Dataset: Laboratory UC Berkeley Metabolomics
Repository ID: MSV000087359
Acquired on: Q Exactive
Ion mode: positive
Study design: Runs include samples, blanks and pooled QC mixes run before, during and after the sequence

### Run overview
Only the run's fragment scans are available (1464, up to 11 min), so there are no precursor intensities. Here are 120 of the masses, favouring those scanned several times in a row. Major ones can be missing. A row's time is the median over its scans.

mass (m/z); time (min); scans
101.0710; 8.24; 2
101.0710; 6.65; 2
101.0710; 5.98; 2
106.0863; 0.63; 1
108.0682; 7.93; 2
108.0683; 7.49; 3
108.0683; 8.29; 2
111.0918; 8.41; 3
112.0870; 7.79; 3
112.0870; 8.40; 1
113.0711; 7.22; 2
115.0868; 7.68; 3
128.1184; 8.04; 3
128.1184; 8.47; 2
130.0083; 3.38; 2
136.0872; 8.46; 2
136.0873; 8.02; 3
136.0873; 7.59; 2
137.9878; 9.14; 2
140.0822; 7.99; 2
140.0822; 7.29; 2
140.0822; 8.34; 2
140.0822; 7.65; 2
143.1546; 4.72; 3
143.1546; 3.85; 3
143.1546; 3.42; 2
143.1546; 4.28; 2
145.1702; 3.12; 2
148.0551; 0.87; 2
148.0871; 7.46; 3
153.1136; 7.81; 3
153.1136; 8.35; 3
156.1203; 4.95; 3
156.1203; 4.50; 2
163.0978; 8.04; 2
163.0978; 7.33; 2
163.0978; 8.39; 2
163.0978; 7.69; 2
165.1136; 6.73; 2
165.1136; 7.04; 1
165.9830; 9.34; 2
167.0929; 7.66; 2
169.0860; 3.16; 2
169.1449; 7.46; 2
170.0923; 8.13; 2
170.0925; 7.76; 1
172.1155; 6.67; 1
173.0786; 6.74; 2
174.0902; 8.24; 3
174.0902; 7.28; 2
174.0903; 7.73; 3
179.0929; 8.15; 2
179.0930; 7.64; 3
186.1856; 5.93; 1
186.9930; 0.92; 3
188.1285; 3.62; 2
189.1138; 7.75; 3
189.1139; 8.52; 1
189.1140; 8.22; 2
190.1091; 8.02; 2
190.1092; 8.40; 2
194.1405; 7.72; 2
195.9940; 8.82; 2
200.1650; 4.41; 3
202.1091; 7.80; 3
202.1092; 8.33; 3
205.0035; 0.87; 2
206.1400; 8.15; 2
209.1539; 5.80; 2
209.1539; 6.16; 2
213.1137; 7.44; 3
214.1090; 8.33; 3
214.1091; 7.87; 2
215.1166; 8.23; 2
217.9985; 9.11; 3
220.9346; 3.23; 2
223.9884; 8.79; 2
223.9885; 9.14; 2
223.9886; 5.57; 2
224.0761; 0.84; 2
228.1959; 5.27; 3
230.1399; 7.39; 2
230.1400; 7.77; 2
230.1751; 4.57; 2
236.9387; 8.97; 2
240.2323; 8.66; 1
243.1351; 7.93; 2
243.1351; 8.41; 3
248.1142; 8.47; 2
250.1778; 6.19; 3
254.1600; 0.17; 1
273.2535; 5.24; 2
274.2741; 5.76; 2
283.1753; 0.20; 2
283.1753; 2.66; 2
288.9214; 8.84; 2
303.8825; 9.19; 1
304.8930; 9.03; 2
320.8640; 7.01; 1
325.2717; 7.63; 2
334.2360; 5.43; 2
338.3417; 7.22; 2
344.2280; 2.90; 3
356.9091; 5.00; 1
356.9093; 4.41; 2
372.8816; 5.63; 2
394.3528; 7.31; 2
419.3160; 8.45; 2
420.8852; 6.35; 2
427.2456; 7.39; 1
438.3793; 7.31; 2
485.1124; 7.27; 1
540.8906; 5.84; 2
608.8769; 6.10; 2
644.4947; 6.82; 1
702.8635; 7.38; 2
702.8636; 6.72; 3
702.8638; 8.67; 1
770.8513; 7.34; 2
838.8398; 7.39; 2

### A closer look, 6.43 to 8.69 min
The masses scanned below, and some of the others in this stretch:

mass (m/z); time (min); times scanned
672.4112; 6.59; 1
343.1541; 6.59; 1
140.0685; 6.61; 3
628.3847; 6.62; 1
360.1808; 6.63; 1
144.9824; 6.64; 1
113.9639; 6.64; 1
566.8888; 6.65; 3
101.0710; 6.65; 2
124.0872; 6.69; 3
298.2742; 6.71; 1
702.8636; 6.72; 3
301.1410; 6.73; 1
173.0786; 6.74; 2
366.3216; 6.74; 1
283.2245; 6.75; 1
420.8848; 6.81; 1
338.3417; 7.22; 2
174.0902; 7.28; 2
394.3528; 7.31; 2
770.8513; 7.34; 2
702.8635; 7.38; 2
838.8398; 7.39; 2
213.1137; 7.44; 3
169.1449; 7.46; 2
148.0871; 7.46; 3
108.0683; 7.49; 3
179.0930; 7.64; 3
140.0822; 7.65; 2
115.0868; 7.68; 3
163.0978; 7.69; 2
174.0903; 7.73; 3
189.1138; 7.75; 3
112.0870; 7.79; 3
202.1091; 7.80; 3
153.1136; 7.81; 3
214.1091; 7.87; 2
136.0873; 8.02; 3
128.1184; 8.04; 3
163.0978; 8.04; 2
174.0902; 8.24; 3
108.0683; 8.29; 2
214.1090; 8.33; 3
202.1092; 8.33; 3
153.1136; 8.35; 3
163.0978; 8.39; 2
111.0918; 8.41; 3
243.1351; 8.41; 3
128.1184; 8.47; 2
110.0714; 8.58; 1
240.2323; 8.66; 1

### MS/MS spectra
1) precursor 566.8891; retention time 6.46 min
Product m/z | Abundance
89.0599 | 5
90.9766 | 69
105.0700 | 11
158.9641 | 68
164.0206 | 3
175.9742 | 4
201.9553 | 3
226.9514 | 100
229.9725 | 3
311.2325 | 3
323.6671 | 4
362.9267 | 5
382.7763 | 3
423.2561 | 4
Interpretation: Reads as salt cluster ion. (p = 0.80)

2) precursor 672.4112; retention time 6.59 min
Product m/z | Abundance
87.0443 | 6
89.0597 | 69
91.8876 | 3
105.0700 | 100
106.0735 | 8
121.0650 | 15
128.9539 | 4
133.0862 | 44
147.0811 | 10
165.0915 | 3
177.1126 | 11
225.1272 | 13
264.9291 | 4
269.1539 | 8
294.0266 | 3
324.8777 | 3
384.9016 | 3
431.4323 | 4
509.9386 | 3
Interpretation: Ion formula probably C33H63KNO10+. This ion alone may not settle the call. (p = 0.57).
Peaks: m/z 269.1539 C18H21O2+ | m/z 225.1272 C16H17O+ | m/z 177.1126 C8H17O4+ | m/z 147.0811 C10H11O+ | m/z 133.0862 C6H13O3+ | m/z 121.0650 C8H9O+ | m/z 105.0700 C8H9+ | m/z 89.0597 C4H9O2+ | m/z 87.0443 C4H7O2+

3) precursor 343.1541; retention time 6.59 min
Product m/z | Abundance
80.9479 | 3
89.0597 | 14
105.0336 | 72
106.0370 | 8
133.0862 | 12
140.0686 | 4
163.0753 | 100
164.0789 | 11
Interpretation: Tentatively Di(propylene glycol) dibenzoate, CC(COCC(C)OC(=O)c1ccccc1)OC(=O)c1ccccc1 (C20H22O5, [M+H]+). (p = 0.60). Class: Benzene and substituted derivatives.
Peaks: m/z 163.0753 C10H11O2+ (C10H12O3 lost) | m/z 105.0336 C7H5O+
Structure candidates for C20H22O5 [M+H]+, most likely first: Di(propylene glycol) dibenzoate, CC(COCC(C)OC(=O)c1ccccc1)OC(=O)c1ccccc1 0.60 | 2-(2-benzoyloxypropoxy)propyl benzoate, CC(COC(=O)c1ccccc1)OCC(C)OC(=O)c1ccccc1 0.11 | 3-(3-benzoyloxypropoxy)propyl benzoate, O=C(OCCCOCCCOC(=O)c1ccccc1)c1ccccc1 0.10 | 2-(1-benzoyloxypropan-2-yloxy)propyl benzoate, CC(COC(=O)c1ccccc1)OC(C)COC(=O)c1ccccc1 0.09 | not listed 0.10

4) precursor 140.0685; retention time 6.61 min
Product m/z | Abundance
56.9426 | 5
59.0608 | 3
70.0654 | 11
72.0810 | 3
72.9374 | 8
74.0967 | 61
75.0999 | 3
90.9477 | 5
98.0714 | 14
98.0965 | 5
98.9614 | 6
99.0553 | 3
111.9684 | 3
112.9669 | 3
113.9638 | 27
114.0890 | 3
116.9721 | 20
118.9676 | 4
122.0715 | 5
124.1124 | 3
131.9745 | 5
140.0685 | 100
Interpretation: Fragments with one fitting formula: 72.0810 C4H10N+, 70.0654 C4H8N+.

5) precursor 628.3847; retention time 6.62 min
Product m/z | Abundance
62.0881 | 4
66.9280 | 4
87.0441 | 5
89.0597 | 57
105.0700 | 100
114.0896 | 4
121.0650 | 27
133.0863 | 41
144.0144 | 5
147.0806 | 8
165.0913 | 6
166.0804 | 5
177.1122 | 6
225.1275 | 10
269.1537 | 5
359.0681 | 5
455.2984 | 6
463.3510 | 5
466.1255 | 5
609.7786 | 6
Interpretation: Formula candidates: C36H54NO8+, score 0.25. Fragments with one fitting formula: 105.0700 C8H9+, 89.0597 C4H9O2+.

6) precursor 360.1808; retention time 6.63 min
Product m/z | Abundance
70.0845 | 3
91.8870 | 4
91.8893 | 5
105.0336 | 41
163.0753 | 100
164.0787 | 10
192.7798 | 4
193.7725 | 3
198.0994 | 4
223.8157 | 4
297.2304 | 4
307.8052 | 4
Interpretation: Elutes with scan 3, and the two masses fit one molecule, C20H22O5, as [M+H]+ there and [M+NH4]+ here. So this ion is probably C20H26NO5+.
Peaks: m/z 163.0753 C10H11O2+ (C10H15NO3 lost) | m/z 105.0336 C7H5O+

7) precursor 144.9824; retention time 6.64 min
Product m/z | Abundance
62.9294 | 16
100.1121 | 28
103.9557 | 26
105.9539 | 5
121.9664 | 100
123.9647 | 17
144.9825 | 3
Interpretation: Reads as inorganic or metal-containing ion. (p = 0.80)

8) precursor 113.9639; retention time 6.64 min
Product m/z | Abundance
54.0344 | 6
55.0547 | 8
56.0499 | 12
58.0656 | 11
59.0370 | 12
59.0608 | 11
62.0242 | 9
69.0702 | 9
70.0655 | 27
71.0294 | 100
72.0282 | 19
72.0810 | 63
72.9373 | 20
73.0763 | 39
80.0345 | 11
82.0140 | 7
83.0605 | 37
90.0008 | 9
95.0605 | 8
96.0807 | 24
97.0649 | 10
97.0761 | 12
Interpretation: No annotation.

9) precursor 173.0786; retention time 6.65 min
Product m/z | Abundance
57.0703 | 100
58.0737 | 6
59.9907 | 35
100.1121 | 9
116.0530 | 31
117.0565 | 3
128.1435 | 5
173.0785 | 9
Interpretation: Tentatively Triethylene glycol, OCCOCCOCCO (C6H14O4, [M+Na]+). This ion alone may not settle the call. (p = 0.60).
Peaks: m/z 173.0785 C6H14NaO4+ (precursor) | m/z 57.0703 C4H9+ (C2H5NaO4 lost)

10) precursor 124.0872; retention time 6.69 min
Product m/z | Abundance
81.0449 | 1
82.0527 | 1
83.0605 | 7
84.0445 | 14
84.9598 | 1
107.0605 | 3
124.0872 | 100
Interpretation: Ion formula probably C6H10N3+.

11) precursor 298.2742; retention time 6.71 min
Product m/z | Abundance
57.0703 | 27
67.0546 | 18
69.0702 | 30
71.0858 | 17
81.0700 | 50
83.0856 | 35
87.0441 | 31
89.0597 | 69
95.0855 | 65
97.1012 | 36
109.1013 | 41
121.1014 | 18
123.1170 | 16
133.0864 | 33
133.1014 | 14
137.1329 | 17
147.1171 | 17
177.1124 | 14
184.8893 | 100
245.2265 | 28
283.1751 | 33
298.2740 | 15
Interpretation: The ion is C18H36NO2+. (p = 0.99).
Peaks: m/z 298.2740 C18H36NO2+ (precursor) | m/z 245.2265 C18H29+ (2 H2O + NH3 lost) | m/z 147.1171 C11H15+ | m/z 137.1329 C10H17+ (C8H19NO2 lost) | m/z 133.1014 C10H13+ | m/z 123.1170 C9H15+ (C9H21NO2 lost) | m/z 121.1014 C9H13+ | m/z 109.1013 C8H13+ (C10H23NO2 lost) | m/z 97.1012 C7H13+ | m/z 95.0855 C7H11+ | m/z 87.0441 C4H7O2+ | m/z 83.0856 C6H11+ | m/z 81.0700 C6H9+ | m/z 71.0858 C5H11+ | m/z 69.0702 C5H9+ | m/z 67.0546 C5H7+ | m/z 57.0703 C4H9+

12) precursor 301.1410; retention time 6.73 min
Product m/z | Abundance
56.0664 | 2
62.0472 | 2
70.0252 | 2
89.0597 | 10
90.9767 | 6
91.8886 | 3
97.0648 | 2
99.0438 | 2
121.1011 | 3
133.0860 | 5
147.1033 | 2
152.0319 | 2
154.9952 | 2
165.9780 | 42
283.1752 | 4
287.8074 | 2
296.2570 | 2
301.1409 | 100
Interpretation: Ion formula probably C16H22NaO4+. A better scan would help confirm this.

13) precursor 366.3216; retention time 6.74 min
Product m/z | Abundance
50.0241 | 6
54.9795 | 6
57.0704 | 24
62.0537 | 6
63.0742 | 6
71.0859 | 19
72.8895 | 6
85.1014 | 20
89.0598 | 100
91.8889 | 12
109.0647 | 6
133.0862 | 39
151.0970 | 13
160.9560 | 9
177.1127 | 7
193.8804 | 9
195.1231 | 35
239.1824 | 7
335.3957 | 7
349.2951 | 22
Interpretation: Likely formula C19H40O5 ([M+NH4]+, ion C19H44NO5+). (p = 0.94). Class: Organooxygen compounds.
Peaks: m/z 349.2951 C19H41O5+ (NH3 lost) | m/z 195.1231 C8H19O5+ (C11H25N lost) | m/z 151.0970 C6H15O4+ | m/z 109.0647 C7H9O+ | m/z 85.1014 C6H13+ | m/z 71.0859 C5H11+ | m/z 57.0704 C4H9+
Structure candidates for C19H40O5 [M+NH4]+, most likely first: 2-[2-[2-(2-undecoxyethoxy)ethoxy]ethoxy]ethanol, CCCCCCCCCCCOCCOCCOCCOCCO 0.49 | not listed 0.51

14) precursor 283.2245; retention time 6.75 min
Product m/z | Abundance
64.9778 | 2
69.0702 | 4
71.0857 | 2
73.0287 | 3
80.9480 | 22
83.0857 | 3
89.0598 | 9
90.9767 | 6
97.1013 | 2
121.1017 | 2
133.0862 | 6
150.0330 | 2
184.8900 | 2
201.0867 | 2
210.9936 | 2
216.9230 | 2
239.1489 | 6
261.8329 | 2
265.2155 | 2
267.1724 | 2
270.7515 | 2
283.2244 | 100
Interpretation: Reads as inorganic or metal-containing ion. A better scan would help confirm this. (p = 0.78)

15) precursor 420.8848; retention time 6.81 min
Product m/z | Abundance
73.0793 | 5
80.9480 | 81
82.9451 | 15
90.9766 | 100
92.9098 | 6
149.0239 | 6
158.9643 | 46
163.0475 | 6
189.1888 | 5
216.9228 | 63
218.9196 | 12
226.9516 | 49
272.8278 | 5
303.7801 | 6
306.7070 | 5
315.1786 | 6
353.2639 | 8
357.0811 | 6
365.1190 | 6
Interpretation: Reads as inorganic or metal-containing ion. (p = 0.80)

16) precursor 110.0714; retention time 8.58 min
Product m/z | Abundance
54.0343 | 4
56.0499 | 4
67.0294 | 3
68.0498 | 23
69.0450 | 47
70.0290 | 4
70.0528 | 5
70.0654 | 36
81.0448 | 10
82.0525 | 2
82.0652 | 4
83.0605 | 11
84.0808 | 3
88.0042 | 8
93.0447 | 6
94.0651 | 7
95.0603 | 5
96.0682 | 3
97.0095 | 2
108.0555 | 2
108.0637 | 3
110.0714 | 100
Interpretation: The ion is C5H8N3+. (p = 1.00).
Peaks: m/z 110.0714 C5H8N3+ (precursor) | m/z 93.0447 C5H5N2+ (NH3 lost) | m/z 83.0605 C4H7N2+ (HCN lost) | m/z 81.0448 C4H5N2+ (CH3N lost) | m/z 70.0654 C4H8N+ (CN2 lost) | m/z 69.0450 C3H5N2+ (C2H3N lost) | m/z 68.0498 C4H6N+ (CH2N2 lost) | m/z 67.0294 C3H3N2+ (C2H5N lost) | m/z 56.0499 C3H6N+ (C2H2N2 lost) | m/z 54.0343 C3H4N+ (C2H4N2 lost)

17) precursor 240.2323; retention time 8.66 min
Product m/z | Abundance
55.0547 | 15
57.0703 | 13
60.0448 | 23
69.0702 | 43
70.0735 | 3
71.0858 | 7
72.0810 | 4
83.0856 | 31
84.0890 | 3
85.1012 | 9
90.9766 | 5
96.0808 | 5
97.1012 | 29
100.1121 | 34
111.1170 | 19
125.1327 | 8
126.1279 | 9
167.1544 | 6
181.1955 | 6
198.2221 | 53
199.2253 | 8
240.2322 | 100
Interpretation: The ion is C15H30NO+. (p = 1.00).
Peaks: m/z 240.2322 C15H30NO+ (precursor) | m/z 198.2221 C13H28N+ (C2H2O lost) | m/z 181.1955 C13H25+ (C2H5NO lost) | m/z 126.1279 C8H16N+ (C7H14O lost) | m/z 125.1327 C9H17+ (C6H13NO lost) | m/z 111.1170 C8H15+ (C7H15NO lost) | m/z 100.1121 C6H14N+ (C9H16O lost) | m/z 97.1012 C7H13+ (C8H17NO lost) | m/z 96.0808 C6H10N+ (C9H20O lost) | m/z 85.1012 C6H13+ (C9H17NO lost) | m/z 83.0856 C6H11+ (C9H19NO lost) | m/z 72.0810 C4H10N+ (C11H20O lost) | m/z 71.0858 C5H11+ (C10H19NO lost) | m/z 69.0702 C5H9+ (C10H21NO lost) | m/z 60.0448 C2H6NO+ (C13H24 lost) | m/z 57.0703 C4H9+ (C11H21NO lost) | m/z 55.0547 C4H7+ (C11H23NO lost)

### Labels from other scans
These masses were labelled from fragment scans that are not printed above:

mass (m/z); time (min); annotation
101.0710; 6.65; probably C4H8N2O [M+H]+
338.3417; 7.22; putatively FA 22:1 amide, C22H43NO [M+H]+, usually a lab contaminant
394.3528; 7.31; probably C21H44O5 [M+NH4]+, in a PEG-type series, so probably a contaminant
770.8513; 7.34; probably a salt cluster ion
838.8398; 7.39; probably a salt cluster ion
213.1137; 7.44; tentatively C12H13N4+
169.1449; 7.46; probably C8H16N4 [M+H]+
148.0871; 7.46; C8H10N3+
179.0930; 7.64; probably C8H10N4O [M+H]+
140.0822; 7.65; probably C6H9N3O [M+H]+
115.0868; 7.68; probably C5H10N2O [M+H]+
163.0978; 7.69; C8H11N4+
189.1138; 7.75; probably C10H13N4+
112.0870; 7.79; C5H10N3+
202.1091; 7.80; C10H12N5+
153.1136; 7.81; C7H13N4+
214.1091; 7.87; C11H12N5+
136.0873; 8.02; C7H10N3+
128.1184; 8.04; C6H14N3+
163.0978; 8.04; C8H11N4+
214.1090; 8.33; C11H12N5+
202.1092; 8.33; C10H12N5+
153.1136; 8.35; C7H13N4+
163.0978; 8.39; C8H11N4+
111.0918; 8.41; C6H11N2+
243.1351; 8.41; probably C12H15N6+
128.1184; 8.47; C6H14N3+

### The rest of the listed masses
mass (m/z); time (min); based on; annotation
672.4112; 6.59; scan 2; tentatively C33H63KNO10+
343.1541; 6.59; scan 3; tentatively Di(propylene glycol) dibenzoate, C20H22O5 [M+H]+, usually a lab contaminant
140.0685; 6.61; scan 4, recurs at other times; unknown (perhaps background, or a peak's tail)
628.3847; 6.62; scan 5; unknown
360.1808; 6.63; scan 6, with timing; probably [M+NH4]+ of the molecule that gives 343.1541 (tentatively Di(propylene glycol) dibenzoate), usually a lab contaminant
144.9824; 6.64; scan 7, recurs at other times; probably an inorganic or metal-containing ion (perhaps background, or a peak's tail)
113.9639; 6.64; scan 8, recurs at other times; unknown (perhaps background, or a peak's tail)
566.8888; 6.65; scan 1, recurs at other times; probably a salt cluster ion (perhaps background, or a peak's tail)
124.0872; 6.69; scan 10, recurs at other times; tentatively C6H10N3+ (perhaps background, or a peak's tail)
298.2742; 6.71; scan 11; C18H36NO2+
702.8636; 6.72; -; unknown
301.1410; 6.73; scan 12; tentatively C16H22NaO4+
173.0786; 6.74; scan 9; tentatively Triethylene glycol, C6H14O4 [M+Na]+, usually a lab contaminant
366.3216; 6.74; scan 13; probably C19H40O5 [M+NH4]+
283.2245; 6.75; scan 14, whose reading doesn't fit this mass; unknown
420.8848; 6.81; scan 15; probably an inorganic or metal-containing ion
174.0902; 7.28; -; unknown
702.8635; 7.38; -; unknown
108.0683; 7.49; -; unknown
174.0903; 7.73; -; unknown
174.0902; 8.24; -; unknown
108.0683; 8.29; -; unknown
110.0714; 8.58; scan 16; C5H8N3+
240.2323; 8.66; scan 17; C15H30NO+

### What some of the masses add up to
- At 6.59 min, 2 masses probably come from one molecule, tentatively Di(propylene glycol) dibenzoate (C20H22O5), usually a lab contaminant: 343.1541 [M+H]+ and 360.1808 [M+NH4]+.